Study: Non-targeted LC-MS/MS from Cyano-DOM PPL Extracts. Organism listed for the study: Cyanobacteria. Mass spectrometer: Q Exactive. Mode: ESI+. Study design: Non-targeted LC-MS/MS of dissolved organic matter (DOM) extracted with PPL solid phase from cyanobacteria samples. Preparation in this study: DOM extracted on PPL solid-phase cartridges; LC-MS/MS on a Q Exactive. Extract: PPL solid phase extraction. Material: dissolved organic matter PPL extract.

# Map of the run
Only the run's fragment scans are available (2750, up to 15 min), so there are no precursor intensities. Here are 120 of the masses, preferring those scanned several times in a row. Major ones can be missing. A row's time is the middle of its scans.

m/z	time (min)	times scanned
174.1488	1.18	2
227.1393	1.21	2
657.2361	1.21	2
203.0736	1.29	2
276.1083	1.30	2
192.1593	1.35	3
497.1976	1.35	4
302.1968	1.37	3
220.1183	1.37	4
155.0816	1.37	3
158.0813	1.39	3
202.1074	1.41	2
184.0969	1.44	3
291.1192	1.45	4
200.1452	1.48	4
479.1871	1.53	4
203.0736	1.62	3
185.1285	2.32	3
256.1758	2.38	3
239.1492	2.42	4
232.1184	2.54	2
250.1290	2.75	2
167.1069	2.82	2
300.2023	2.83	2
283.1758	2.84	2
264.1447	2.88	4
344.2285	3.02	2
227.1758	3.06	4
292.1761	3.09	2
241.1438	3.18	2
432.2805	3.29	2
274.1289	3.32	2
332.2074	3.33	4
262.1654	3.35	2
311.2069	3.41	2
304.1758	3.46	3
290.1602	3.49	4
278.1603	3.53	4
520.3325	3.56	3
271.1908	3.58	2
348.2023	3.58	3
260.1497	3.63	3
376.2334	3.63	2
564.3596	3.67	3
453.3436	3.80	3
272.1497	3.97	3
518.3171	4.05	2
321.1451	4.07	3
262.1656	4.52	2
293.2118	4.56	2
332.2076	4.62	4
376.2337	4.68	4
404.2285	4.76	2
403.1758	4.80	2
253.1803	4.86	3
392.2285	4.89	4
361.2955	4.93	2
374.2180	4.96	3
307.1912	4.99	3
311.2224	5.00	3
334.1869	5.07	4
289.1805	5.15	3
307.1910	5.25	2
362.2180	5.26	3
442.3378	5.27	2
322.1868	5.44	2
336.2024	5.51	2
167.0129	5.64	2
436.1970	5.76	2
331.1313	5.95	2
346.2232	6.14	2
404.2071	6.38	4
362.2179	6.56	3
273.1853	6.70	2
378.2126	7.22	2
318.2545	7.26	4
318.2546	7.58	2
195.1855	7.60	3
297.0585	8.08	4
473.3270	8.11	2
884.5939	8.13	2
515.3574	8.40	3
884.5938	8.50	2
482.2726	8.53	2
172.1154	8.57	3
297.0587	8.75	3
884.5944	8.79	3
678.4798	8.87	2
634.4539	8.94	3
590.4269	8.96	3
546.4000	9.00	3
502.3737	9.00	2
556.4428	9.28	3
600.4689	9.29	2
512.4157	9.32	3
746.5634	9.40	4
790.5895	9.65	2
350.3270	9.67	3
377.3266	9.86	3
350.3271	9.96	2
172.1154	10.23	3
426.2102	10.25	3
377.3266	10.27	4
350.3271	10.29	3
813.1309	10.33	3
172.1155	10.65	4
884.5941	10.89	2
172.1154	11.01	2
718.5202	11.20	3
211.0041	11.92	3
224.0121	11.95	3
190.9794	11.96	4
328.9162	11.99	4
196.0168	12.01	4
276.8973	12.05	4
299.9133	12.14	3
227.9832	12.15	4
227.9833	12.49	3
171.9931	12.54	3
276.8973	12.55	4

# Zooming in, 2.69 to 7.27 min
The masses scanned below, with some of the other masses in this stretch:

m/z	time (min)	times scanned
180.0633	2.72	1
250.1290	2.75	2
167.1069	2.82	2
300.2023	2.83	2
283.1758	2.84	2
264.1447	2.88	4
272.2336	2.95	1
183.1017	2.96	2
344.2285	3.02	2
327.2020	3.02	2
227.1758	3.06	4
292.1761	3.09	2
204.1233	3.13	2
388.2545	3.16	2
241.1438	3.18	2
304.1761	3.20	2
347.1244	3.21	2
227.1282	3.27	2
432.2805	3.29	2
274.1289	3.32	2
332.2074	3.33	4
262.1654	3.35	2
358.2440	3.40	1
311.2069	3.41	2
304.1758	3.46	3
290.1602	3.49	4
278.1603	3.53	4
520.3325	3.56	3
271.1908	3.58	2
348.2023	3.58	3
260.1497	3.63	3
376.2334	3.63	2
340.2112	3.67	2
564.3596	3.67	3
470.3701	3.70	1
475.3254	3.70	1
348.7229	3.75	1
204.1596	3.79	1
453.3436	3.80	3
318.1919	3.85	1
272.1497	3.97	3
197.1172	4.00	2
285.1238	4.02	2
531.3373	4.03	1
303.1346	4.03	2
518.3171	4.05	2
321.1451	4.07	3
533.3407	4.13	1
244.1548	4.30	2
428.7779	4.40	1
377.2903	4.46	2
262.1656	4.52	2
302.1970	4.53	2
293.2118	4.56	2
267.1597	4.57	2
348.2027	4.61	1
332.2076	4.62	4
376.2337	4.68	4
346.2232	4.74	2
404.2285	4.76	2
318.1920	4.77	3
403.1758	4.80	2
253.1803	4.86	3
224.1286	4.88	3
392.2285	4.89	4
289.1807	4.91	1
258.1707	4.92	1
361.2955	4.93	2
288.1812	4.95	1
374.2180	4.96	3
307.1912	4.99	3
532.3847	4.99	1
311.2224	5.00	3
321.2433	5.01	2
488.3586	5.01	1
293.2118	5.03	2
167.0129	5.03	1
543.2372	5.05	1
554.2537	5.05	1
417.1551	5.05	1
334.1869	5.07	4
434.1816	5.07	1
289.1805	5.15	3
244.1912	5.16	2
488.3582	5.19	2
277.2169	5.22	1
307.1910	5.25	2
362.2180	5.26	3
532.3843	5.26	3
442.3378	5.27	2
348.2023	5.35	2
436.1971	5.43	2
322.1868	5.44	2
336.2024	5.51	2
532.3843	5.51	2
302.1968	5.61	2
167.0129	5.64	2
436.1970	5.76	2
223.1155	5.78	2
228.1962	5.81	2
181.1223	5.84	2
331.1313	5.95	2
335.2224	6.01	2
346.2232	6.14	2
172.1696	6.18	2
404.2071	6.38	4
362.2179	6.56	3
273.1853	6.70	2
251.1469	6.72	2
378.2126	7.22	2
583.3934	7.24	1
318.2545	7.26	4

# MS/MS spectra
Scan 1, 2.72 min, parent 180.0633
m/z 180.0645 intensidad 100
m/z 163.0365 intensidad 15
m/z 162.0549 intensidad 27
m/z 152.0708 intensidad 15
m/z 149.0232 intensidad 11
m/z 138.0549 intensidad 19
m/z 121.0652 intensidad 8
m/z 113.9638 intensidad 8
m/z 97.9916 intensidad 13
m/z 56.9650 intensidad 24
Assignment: Precursor loses NH3 to 163.0365. Ion formula C7H11NNaO3+; adduct and structure open. This ion alone may not settle the call.

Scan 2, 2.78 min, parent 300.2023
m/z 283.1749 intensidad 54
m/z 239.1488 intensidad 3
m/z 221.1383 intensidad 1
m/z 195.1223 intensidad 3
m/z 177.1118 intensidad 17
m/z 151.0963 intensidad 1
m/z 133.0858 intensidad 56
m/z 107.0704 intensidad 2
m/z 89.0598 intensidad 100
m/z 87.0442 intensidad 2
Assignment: Best structure, with high confidence: Hexaethylene glycol, OCCOCCOCCOCCOCCOCCO (C12H26O7, [M+NH4]+). Class: Organooxygen compounds.
Ranked candidates for C12H26O7 [M+NH4]+:
Hexaethylene glycol, OCCOCCOCCOCCOCCOCCO 0.95
none of these 0.05

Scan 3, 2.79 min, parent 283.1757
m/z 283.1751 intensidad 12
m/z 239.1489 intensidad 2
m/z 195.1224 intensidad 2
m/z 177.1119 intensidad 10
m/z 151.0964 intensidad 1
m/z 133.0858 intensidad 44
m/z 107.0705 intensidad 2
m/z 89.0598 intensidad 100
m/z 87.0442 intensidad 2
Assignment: Comes out with scan 2, and the two masses fit one molecule, C12H26O7, as [M+NH4]+ there and [M+H]+ here. Neutral formula C12H26O7 ([M+H]+); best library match Hexaethylene glycol, SMILES OCCOCCOCCOCCOCCOCCO.

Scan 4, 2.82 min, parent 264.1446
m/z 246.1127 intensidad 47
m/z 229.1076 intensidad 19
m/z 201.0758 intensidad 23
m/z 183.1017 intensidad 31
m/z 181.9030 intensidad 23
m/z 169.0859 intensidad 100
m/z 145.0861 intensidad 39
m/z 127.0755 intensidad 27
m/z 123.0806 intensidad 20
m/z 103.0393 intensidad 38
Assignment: C11H22NO6+; most likely C11H18O6 as [M+NH4]+. No structure assigned.

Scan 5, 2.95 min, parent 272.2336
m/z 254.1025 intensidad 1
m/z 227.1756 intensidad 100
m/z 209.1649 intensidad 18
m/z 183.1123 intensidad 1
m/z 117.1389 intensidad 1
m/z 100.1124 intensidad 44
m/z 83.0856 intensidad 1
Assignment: Precursor loses C2H7N to 227.1756. By mass alone: 100.1124 C6H14N+. Ranked ion formulas (unconfirmed): C14H30N3O2+ 0.76. The first would be C14H29N3O2 as [M+H]+. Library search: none.

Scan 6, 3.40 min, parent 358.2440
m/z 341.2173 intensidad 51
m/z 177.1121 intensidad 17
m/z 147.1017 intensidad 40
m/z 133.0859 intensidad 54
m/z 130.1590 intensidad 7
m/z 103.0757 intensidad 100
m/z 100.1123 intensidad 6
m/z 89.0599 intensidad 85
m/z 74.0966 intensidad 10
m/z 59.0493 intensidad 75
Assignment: Precursor loses NH3 to 341.2173. Likely COCCOCCOCCOCCOCCOCCOCCO (C15H32O8, [M+NH4]+). Class: Organooxygen compounds.
Ranked candidates for C15H32O8 [M+NH4]+:
COCCOCCOCCOCCOCCOCCOCCO 0.78
none of these 0.22

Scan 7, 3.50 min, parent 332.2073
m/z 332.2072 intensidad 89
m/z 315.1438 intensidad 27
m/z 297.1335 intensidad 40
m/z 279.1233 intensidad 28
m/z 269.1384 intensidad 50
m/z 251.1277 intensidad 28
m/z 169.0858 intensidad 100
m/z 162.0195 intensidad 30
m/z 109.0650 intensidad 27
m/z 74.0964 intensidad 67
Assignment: Best ion formula, uncertain: C16H30NO6+. A better scan would help confirm this.

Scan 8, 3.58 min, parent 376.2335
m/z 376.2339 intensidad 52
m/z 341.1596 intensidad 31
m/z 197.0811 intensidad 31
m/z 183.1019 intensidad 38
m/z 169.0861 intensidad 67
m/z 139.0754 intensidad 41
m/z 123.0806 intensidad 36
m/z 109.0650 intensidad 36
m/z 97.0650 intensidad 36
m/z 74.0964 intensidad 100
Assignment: Best ion formula, uncertain: C18H34NO7+.

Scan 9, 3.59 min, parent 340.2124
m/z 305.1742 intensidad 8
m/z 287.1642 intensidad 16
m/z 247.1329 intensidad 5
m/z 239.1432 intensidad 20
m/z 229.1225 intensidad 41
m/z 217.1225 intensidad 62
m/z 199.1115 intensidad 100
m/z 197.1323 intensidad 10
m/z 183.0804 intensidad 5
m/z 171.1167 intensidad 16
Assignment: Best ion formula, uncertain: C18H30NO5+. Much of the strong signal is not assigned to this ion.

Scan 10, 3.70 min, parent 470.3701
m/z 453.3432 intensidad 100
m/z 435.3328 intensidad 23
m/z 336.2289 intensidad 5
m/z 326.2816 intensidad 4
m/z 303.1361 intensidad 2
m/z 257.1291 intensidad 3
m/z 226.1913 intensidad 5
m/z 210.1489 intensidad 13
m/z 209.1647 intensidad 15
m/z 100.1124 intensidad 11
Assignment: Precursor loses NH3 to 453.3432, H2O + NH3 to 435.3328. [M+NH4]+ of C24H44N4O4; best candidate, uncertain: O=C1CCCCC(=O)NCCCCCCNC(=O)CCCCC(=O)NCCCCCCN1. Class: Lactams.
Ranked candidates for C24H44N4O4 [M+NH4]+:
O=C1CCCCC(=O)NCCCCCCNC(=O)CCCCC(=O)NCCCCCCN1 0.67
none of these 0.33

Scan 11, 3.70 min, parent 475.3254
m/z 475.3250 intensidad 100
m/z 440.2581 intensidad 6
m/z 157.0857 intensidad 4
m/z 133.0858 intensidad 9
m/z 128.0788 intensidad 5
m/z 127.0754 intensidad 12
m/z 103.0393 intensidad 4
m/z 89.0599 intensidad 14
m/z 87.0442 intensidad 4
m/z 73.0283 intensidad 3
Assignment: Appears at about the same time as scan 10, and the two masses fit one molecule, C24H44N4O4, as [M+NH4]+ there and [M+Na]+ here. [M+Na]+ of C24H44N4O4; best candidate, uncertain: O=C1CCCCC(=O)NCCCCCCNC(=O)CCCCC(=O)NCCCCCCN1. Class: Lactams. This ion alone may not settle the call.

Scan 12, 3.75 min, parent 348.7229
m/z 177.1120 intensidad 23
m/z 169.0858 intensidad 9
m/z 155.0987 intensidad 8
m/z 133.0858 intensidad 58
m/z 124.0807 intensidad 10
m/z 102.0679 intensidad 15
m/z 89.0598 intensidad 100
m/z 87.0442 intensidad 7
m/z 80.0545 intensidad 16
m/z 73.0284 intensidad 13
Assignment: By mass alone: 89.0598 C4H9O2+, 87.0442 C4H7O2+, 73.0284 C3H5O2+. No confident formula. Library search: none.

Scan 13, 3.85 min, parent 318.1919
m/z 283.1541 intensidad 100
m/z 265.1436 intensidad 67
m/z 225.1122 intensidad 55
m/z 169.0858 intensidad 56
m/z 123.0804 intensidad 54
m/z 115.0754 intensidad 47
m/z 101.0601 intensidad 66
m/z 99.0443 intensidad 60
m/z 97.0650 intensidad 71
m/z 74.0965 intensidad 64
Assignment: Precursor loses H2O + NH3 to 283.1541. Best ion formula, uncertain: C15H28NO6+.

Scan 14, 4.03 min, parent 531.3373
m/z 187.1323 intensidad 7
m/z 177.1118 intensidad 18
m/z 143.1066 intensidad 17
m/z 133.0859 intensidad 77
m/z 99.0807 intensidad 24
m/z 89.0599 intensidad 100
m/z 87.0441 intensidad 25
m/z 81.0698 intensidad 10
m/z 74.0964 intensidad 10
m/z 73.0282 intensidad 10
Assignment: C24H51O12+; most likely C24H50O12 as [M+H]+. No structure assigned. Class: Organooxygen compounds.
Ranked candidates for C24H50O12 [M+H]+:
CCC(COCCOCCOCCO)(COCCOCCOCCO)COCCOCCOCCO 0.12
OCCOCCOCCOCCOCCOCCCCC(O)COCCOCCOCCOCCO (in silico) 0.05
none of these 0.83

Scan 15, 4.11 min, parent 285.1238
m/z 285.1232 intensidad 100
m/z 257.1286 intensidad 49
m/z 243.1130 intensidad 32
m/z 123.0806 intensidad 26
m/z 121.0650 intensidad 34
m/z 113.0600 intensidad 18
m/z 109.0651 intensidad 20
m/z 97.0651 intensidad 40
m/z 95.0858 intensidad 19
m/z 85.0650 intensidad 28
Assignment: Precursor loses CO to 257.1286, C2H2O to 243.1130. Ion formula C16H17N2O3+; adduct and structure open. A better scan would help confirm this.

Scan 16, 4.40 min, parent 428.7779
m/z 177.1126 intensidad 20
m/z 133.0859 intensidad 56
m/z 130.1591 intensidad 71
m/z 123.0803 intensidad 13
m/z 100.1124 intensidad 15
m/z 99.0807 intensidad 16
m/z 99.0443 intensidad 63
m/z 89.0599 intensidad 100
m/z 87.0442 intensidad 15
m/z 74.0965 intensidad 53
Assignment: By mass alone: 130.1591 C8H20N+, 99.0807 C6H11O+, 99.0443 C5H7O2+, 89.0599 C4H9O2+, 74.0965 C4H12N+. No confident formula. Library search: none.

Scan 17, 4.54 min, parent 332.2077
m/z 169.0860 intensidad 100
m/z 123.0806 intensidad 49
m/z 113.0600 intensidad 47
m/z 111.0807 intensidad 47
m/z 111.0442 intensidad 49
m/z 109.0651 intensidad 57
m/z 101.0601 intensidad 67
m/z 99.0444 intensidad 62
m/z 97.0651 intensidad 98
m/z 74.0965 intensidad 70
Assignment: Ion formula C16H30NO6+; adduct and structure open. A better scan would help confirm this.

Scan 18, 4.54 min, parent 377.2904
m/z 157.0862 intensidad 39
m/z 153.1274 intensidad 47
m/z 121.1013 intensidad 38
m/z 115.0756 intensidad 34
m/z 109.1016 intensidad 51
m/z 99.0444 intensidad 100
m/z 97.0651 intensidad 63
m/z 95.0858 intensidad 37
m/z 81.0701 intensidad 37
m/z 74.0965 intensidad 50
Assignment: Best ion formula, uncertain: C20H41O6+.

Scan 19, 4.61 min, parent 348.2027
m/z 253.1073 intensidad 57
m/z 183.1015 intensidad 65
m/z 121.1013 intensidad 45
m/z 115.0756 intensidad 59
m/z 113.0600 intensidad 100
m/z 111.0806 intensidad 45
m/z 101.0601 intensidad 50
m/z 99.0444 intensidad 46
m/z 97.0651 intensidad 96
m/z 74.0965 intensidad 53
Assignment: Best ion formula, uncertain: C16H30NO7+.

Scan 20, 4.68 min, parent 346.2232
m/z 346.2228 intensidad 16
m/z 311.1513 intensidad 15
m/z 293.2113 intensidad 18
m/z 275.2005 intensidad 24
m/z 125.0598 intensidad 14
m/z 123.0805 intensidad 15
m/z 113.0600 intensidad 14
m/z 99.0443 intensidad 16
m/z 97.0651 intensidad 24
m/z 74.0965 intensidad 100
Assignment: Best ion formula, uncertain: C17H32NO6+. A better scan would help confirm this.

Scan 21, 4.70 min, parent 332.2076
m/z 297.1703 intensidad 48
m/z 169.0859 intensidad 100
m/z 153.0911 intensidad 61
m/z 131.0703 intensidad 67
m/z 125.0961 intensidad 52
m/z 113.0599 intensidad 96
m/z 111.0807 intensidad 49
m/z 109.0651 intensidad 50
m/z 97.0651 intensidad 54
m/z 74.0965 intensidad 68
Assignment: Precursor loses H2O + NH3 to 297.1703. Best ion formula, uncertain: C16H30NO6+.

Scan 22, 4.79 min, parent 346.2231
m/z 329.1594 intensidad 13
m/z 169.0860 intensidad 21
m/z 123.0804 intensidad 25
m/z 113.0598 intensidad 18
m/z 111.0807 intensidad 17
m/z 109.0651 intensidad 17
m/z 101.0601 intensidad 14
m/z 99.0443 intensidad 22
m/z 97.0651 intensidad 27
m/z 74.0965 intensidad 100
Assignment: Best ion formula, uncertain: C17H32NO6+. A better scan would help confirm this.

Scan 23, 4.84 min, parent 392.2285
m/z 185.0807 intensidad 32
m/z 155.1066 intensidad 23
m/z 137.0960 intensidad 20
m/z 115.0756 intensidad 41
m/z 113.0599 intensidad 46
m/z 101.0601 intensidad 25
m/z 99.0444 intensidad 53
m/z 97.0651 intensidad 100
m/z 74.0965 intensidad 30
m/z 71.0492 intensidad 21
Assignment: Best ion formula, uncertain: C18H34NO8+.

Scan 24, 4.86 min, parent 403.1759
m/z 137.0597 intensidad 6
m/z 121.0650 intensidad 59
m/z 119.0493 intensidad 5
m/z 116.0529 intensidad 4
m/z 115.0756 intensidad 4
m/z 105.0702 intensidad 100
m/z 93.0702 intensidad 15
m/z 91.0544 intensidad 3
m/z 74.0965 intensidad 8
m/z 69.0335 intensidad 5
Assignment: C22H27O7+; most likely C22H26O7 as [M+H]+. No structure assigned.

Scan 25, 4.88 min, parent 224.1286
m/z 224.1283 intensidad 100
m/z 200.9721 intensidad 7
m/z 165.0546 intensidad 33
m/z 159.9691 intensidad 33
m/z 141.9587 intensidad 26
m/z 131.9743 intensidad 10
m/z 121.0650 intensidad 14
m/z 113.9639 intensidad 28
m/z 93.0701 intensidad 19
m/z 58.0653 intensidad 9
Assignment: Precursor loses C3H9N to 165.0546. Ion formula C12H18NO3+; adduct and structure open. A better scan would help confirm this.

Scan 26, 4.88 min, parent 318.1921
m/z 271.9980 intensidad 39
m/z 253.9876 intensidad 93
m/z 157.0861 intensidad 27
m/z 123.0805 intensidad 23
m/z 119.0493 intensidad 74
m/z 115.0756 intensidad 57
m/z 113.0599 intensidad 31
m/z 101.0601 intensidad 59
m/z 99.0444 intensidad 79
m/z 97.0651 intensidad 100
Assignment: Best ion formula, uncertain: C15H28NO6+. A better scan would help confirm this.

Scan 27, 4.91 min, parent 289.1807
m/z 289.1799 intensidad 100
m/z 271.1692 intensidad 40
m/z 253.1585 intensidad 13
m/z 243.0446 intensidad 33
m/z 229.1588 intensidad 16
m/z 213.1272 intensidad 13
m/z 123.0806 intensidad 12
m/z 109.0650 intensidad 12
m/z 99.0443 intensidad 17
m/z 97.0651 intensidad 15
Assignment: Precursor loses H2O to 271.1692, 2 H2O to 253.1585, C2H4O2 to 229.1588. By mass alone: 123.0806 C8H11O+, 109.0650 C7H9O+, 99.0443 C5H7O2+, 97.0651 C6H9O+. No confident formula. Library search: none.

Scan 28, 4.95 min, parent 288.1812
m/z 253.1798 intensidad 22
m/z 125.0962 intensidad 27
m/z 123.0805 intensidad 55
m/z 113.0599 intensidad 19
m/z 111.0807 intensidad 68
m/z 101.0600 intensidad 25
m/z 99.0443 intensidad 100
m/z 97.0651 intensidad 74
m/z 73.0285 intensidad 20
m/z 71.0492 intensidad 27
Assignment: C14H26NO5+; most likely C14H22O5 as [M+NH4]+. No structure assigned.

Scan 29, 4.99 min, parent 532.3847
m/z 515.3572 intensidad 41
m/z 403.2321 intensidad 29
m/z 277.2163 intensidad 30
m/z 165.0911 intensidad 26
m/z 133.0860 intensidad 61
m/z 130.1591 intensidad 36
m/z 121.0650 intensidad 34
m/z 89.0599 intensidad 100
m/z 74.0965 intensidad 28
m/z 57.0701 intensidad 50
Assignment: Precursor loses NH3 to 515.3572. Best ion formula, uncertain: C28H54NO8+.

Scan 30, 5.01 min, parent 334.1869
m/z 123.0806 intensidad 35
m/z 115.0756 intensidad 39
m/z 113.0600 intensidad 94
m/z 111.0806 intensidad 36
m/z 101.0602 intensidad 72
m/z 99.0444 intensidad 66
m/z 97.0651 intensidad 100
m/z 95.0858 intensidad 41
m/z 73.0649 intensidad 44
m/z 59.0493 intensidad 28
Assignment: C15H28NO7+; most likely C15H24O7 as [M+NH4]+. No structure assigned.
Ranked candidates for C15H24O7 [M+NH4]+:
CC1(C)OCC(C2OC(C)(C)OC2C2OC(C)(C)OC2=O)O1 0.11
none of these 0.89

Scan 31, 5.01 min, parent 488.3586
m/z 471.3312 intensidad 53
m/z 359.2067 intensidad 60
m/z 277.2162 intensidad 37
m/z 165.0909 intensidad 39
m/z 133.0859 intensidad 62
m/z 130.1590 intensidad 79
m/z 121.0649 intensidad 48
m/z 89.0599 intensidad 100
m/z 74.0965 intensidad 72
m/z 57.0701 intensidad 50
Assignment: Precursor loses NH3 to 471.3312. Best ion formula, uncertain: C26H50NO7+.

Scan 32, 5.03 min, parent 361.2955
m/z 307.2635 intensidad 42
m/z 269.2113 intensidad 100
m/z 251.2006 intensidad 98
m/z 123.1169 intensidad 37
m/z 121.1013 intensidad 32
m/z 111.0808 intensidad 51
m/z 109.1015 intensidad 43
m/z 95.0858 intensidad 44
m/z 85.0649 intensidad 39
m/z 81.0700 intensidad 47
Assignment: Precursor loses 3 H2O to 307.2635. C20H41O5+; most likely C20H40O5 as [M+H]+. No structure assigned. A better scan would help confirm this.

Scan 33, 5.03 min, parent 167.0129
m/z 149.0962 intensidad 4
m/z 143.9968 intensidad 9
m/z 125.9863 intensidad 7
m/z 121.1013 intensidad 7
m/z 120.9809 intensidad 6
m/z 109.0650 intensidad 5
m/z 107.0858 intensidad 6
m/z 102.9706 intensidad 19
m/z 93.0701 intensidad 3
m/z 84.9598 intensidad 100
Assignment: Likely inorganic or metal-containing ion.

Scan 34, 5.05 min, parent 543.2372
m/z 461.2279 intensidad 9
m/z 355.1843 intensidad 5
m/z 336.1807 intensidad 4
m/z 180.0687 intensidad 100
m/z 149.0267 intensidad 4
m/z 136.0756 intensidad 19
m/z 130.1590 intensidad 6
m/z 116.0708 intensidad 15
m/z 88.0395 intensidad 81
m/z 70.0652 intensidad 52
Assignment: By mass alone: 130.1590 C8H20N+, 116.0708 C5H10NO2+, 88.0395 C3H6NO2+, 70.0652 C4H8N+. Ranked ion formulas (unconfirmed): C25H39N2O9S+ 0.16. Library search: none.

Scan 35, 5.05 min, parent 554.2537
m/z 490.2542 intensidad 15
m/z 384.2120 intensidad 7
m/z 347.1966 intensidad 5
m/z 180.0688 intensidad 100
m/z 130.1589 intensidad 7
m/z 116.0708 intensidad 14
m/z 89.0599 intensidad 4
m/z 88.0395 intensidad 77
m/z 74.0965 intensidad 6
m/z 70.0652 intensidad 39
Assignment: By mass alone: 130.1589 C8H20N+, 116.0708 C5H10NO2+, 88.0395 C3H6NO2+, 74.0965 C4H12N+, 70.0652 C4H8N+. Ranked ion formulas (unconfirmed): C26H40N3O8S+ 0.09. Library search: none.

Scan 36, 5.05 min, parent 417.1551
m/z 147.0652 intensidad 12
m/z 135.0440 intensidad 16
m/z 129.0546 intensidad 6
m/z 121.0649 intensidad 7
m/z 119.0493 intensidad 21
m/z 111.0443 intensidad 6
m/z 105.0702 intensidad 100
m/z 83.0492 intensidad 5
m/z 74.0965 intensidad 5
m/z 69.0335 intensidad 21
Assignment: C22H25O8+; most likely C22H24O8 as [M+H]+. No structure assigned.

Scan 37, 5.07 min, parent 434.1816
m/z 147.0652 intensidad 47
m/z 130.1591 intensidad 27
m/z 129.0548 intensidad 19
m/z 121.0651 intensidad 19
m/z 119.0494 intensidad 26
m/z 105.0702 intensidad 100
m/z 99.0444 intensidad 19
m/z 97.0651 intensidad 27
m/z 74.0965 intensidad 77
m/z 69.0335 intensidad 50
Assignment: Comes out with scan 36, and the two masses fit one molecule, C22H24O8, as [M+H]+ there and [M+NH4]+ here. So this ion is probably C22H28NO8+.

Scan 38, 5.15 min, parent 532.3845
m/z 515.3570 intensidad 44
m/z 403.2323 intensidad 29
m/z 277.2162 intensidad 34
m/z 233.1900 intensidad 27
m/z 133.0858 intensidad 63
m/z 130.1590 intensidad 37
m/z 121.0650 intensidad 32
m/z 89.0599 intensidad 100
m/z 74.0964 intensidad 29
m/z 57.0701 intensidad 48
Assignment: Precursor loses NH3 to 515.3570. Best ion formula, uncertain: C28H54NO8+.

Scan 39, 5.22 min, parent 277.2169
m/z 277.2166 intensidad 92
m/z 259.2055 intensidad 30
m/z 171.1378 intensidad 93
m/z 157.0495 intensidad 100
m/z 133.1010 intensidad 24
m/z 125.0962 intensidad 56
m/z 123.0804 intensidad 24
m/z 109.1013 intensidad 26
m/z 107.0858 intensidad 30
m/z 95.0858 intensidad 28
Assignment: Precursor loses H2O to 259.2055. Ion formula C18H29O2+; adduct and structure open. Possibly formed in the source.

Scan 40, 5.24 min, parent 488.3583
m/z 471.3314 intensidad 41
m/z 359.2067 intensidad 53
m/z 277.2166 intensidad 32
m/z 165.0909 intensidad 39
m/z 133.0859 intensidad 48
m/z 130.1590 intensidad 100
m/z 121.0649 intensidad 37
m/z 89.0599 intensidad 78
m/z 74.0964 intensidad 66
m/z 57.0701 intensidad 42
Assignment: Precursor loses NH3 to 471.3314. Best ion formula, uncertain: C26H50NO7+.

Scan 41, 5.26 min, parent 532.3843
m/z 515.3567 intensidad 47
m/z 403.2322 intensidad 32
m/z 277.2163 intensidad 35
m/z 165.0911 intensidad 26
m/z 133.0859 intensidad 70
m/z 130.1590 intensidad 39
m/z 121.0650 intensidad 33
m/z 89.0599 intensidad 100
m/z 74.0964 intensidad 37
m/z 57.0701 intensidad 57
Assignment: Precursor loses NH3 to 515.3567. Best ion formula, uncertain: C28H54NO8+.

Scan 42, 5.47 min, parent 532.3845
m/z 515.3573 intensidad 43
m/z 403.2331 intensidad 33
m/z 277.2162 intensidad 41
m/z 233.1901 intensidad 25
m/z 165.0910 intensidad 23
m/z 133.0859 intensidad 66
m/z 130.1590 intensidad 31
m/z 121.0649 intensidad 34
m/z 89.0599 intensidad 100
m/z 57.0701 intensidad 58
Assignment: Precursor loses NH3 to 515.3573. Best ion formula, uncertain: C28H54NO8+.

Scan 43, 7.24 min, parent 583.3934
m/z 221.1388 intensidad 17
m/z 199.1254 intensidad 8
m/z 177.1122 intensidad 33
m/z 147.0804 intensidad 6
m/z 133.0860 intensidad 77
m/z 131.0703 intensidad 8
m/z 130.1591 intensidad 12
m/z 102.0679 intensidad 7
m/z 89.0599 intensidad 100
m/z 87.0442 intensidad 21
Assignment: By mass alone: 130.1591 C8H20N+, 89.0599 C4H9O2+, 87.0442 C4H7O2+. No confident formula. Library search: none.

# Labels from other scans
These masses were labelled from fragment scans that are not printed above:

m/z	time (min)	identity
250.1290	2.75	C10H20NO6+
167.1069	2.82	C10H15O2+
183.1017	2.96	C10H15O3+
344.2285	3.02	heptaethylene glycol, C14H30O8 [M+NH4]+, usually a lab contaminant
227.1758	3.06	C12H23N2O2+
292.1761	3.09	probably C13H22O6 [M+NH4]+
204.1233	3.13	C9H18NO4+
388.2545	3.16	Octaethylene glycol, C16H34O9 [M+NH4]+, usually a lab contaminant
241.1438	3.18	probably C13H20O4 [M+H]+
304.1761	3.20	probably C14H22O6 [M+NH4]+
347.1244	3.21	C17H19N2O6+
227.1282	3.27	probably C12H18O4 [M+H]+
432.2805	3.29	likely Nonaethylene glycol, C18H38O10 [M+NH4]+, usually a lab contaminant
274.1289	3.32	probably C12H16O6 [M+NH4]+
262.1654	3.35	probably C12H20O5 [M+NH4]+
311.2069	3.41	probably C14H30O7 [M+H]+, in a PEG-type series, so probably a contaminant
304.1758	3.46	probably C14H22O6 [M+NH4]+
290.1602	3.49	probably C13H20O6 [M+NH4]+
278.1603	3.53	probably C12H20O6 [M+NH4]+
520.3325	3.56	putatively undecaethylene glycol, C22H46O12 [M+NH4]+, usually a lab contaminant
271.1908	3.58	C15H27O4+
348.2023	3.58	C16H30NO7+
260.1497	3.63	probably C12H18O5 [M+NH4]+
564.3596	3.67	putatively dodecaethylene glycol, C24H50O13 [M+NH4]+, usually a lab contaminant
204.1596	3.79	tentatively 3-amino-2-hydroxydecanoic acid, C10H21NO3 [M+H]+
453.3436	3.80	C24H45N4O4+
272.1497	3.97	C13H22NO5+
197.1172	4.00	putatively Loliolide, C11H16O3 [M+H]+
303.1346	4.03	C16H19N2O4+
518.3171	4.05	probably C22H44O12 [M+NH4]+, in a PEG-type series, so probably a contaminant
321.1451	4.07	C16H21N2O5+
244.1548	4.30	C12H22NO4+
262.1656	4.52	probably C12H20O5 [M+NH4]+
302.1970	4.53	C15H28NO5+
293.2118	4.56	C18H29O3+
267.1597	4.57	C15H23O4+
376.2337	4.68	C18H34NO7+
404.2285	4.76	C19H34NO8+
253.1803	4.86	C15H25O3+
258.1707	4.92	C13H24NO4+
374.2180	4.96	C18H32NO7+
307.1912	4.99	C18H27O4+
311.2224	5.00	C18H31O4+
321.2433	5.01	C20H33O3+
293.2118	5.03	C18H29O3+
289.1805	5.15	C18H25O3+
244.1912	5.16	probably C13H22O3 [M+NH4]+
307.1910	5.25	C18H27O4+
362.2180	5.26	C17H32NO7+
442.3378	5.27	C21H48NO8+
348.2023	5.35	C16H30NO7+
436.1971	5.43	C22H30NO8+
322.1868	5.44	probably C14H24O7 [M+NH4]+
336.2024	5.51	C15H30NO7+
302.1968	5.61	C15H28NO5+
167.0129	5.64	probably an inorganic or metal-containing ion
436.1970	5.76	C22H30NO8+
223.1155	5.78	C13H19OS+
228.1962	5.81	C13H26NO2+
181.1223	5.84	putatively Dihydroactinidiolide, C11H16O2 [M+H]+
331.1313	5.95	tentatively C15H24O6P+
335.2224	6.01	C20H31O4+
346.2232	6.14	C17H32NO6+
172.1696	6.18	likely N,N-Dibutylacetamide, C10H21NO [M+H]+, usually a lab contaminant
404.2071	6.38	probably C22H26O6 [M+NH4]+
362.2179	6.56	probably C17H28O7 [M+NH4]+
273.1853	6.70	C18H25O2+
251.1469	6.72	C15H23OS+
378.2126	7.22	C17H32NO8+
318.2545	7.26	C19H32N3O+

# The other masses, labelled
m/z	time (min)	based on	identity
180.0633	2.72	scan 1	probably C7H11NNaO3+
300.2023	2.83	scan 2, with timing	probably [M+NH4]+ of the molecule that gives 283.1758 (putatively Hexaethylene glycol), usually a lab contaminant
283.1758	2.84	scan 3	putatively Hexaethylene glycol, C12H26O7 [M+H]+, usually a lab contaminant
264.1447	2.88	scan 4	probably C11H18O6 [M+NH4]+
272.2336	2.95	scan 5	unassigned
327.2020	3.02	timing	probably [M+H]+ of the molecule that gives 344.2285 (heptaethylene glycol), usually a lab contaminant
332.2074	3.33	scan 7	tentatively C16H30NO6+
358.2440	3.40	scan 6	likely COCCOCCOCCOCCOCCOCCOCCO, C15H32O8 [M+NH4]+, usually a lab contaminant
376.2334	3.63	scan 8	tentatively C18H34NO7+
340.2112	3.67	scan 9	tentatively C18H30NO5+ (the spectrum may be mixed)
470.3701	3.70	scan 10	tentatively O=C1CCCCC(=O)NCCCCCCNC(=O)CCCCC(=O)NCCCCCCN1, C24H44N4O4 [M+NH4]+, usually a lab contaminant
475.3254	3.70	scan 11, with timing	probably [M+Na]+ of the molecule that gives 470.3701 (tentatively O=C1CCCCC(=O)NCCCCCCNC(=O)CCCCC(=O)NCCCCCCN1), usually a lab contaminant
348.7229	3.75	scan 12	unassigned
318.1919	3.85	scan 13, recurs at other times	tentatively C15H28NO6+ (perhaps background, or a peak's tail)
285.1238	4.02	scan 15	probably C16H17N2O3+
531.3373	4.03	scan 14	probably C24H50O12 [M+H]+
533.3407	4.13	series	likely an ethoxylated polymer, in a series with steps of C2H4O
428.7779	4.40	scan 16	unassigned
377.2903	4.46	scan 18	tentatively C20H41O6+
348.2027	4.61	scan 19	tentatively C16H30NO7+
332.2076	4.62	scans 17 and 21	probably C16H30NO6+
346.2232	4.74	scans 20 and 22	tentatively C17H32NO6+
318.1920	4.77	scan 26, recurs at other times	tentatively C15H28NO6+ (perhaps background, or a peak's tail)
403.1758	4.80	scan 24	probably C22H26O7 [M+H]+
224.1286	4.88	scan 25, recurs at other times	probably C12H18NO3+ (perhaps background, or a peak's tail)
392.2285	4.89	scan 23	tentatively C18H34NO8+
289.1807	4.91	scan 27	unassigned
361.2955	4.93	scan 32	probably C20H40O5 [M+H]+
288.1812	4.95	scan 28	probably C14H22O5 [M+NH4]+
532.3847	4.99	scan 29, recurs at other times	tentatively C28H54NO8+ (perhaps background, or a peak's tail)
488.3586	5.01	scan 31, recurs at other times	tentatively C26H50NO7+ (perhaps background, or a peak's tail)
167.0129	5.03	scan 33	probably an inorganic or metal-containing ion
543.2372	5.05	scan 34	unassigned
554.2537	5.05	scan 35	unassigned
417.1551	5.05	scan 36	probably C22H24O8 [M+H]+
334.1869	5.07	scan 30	probably C15H24O7 [M+NH4]+
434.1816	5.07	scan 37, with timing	probably [M+NH4]+ of the molecule that gives 417.1551 (C22H24O8)
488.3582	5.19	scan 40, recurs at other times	tentatively C26H50NO7+ (perhaps background, or a peak's tail)
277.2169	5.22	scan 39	C18H29O2+
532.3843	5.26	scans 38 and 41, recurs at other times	tentatively C28H54NO8+ (perhaps background, or a peak's tail)
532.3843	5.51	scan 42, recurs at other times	tentatively C28H54NO8+ (perhaps background, or a peak's tail)
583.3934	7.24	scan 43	unassigned

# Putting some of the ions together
- At 2.84 min, 2 masses probably come from one molecule, putatively Hexaethylene glycol (C12H26O7), usually a lab contaminant: 283.1758 [M+H]+ and 300.2023 [M+NH4]+.
- At 3.02 min, 2 masses probably come from one molecule, heptaethylene glycol (C14H30O8), usually a lab contaminant: 344.2285 [M+NH4]+ and 327.2020 [M+H]+.
- At 3.70 min, 2 masses probably come from one molecule, tentatively O=C1CCCCC(=O)NCCCCCCNC(=O)CCCCC(=O)NCCCCCCN1 (C24H44N4O4), usually a lab contaminant: 470.3701 [M+NH4]+ and 475.3254 [M+Na]+.
- At 5.05 min, 2 masses probably come from one molecule, C22H24O8: 417.1551 [M+H]+ and 434.1816 [M+NH4]+.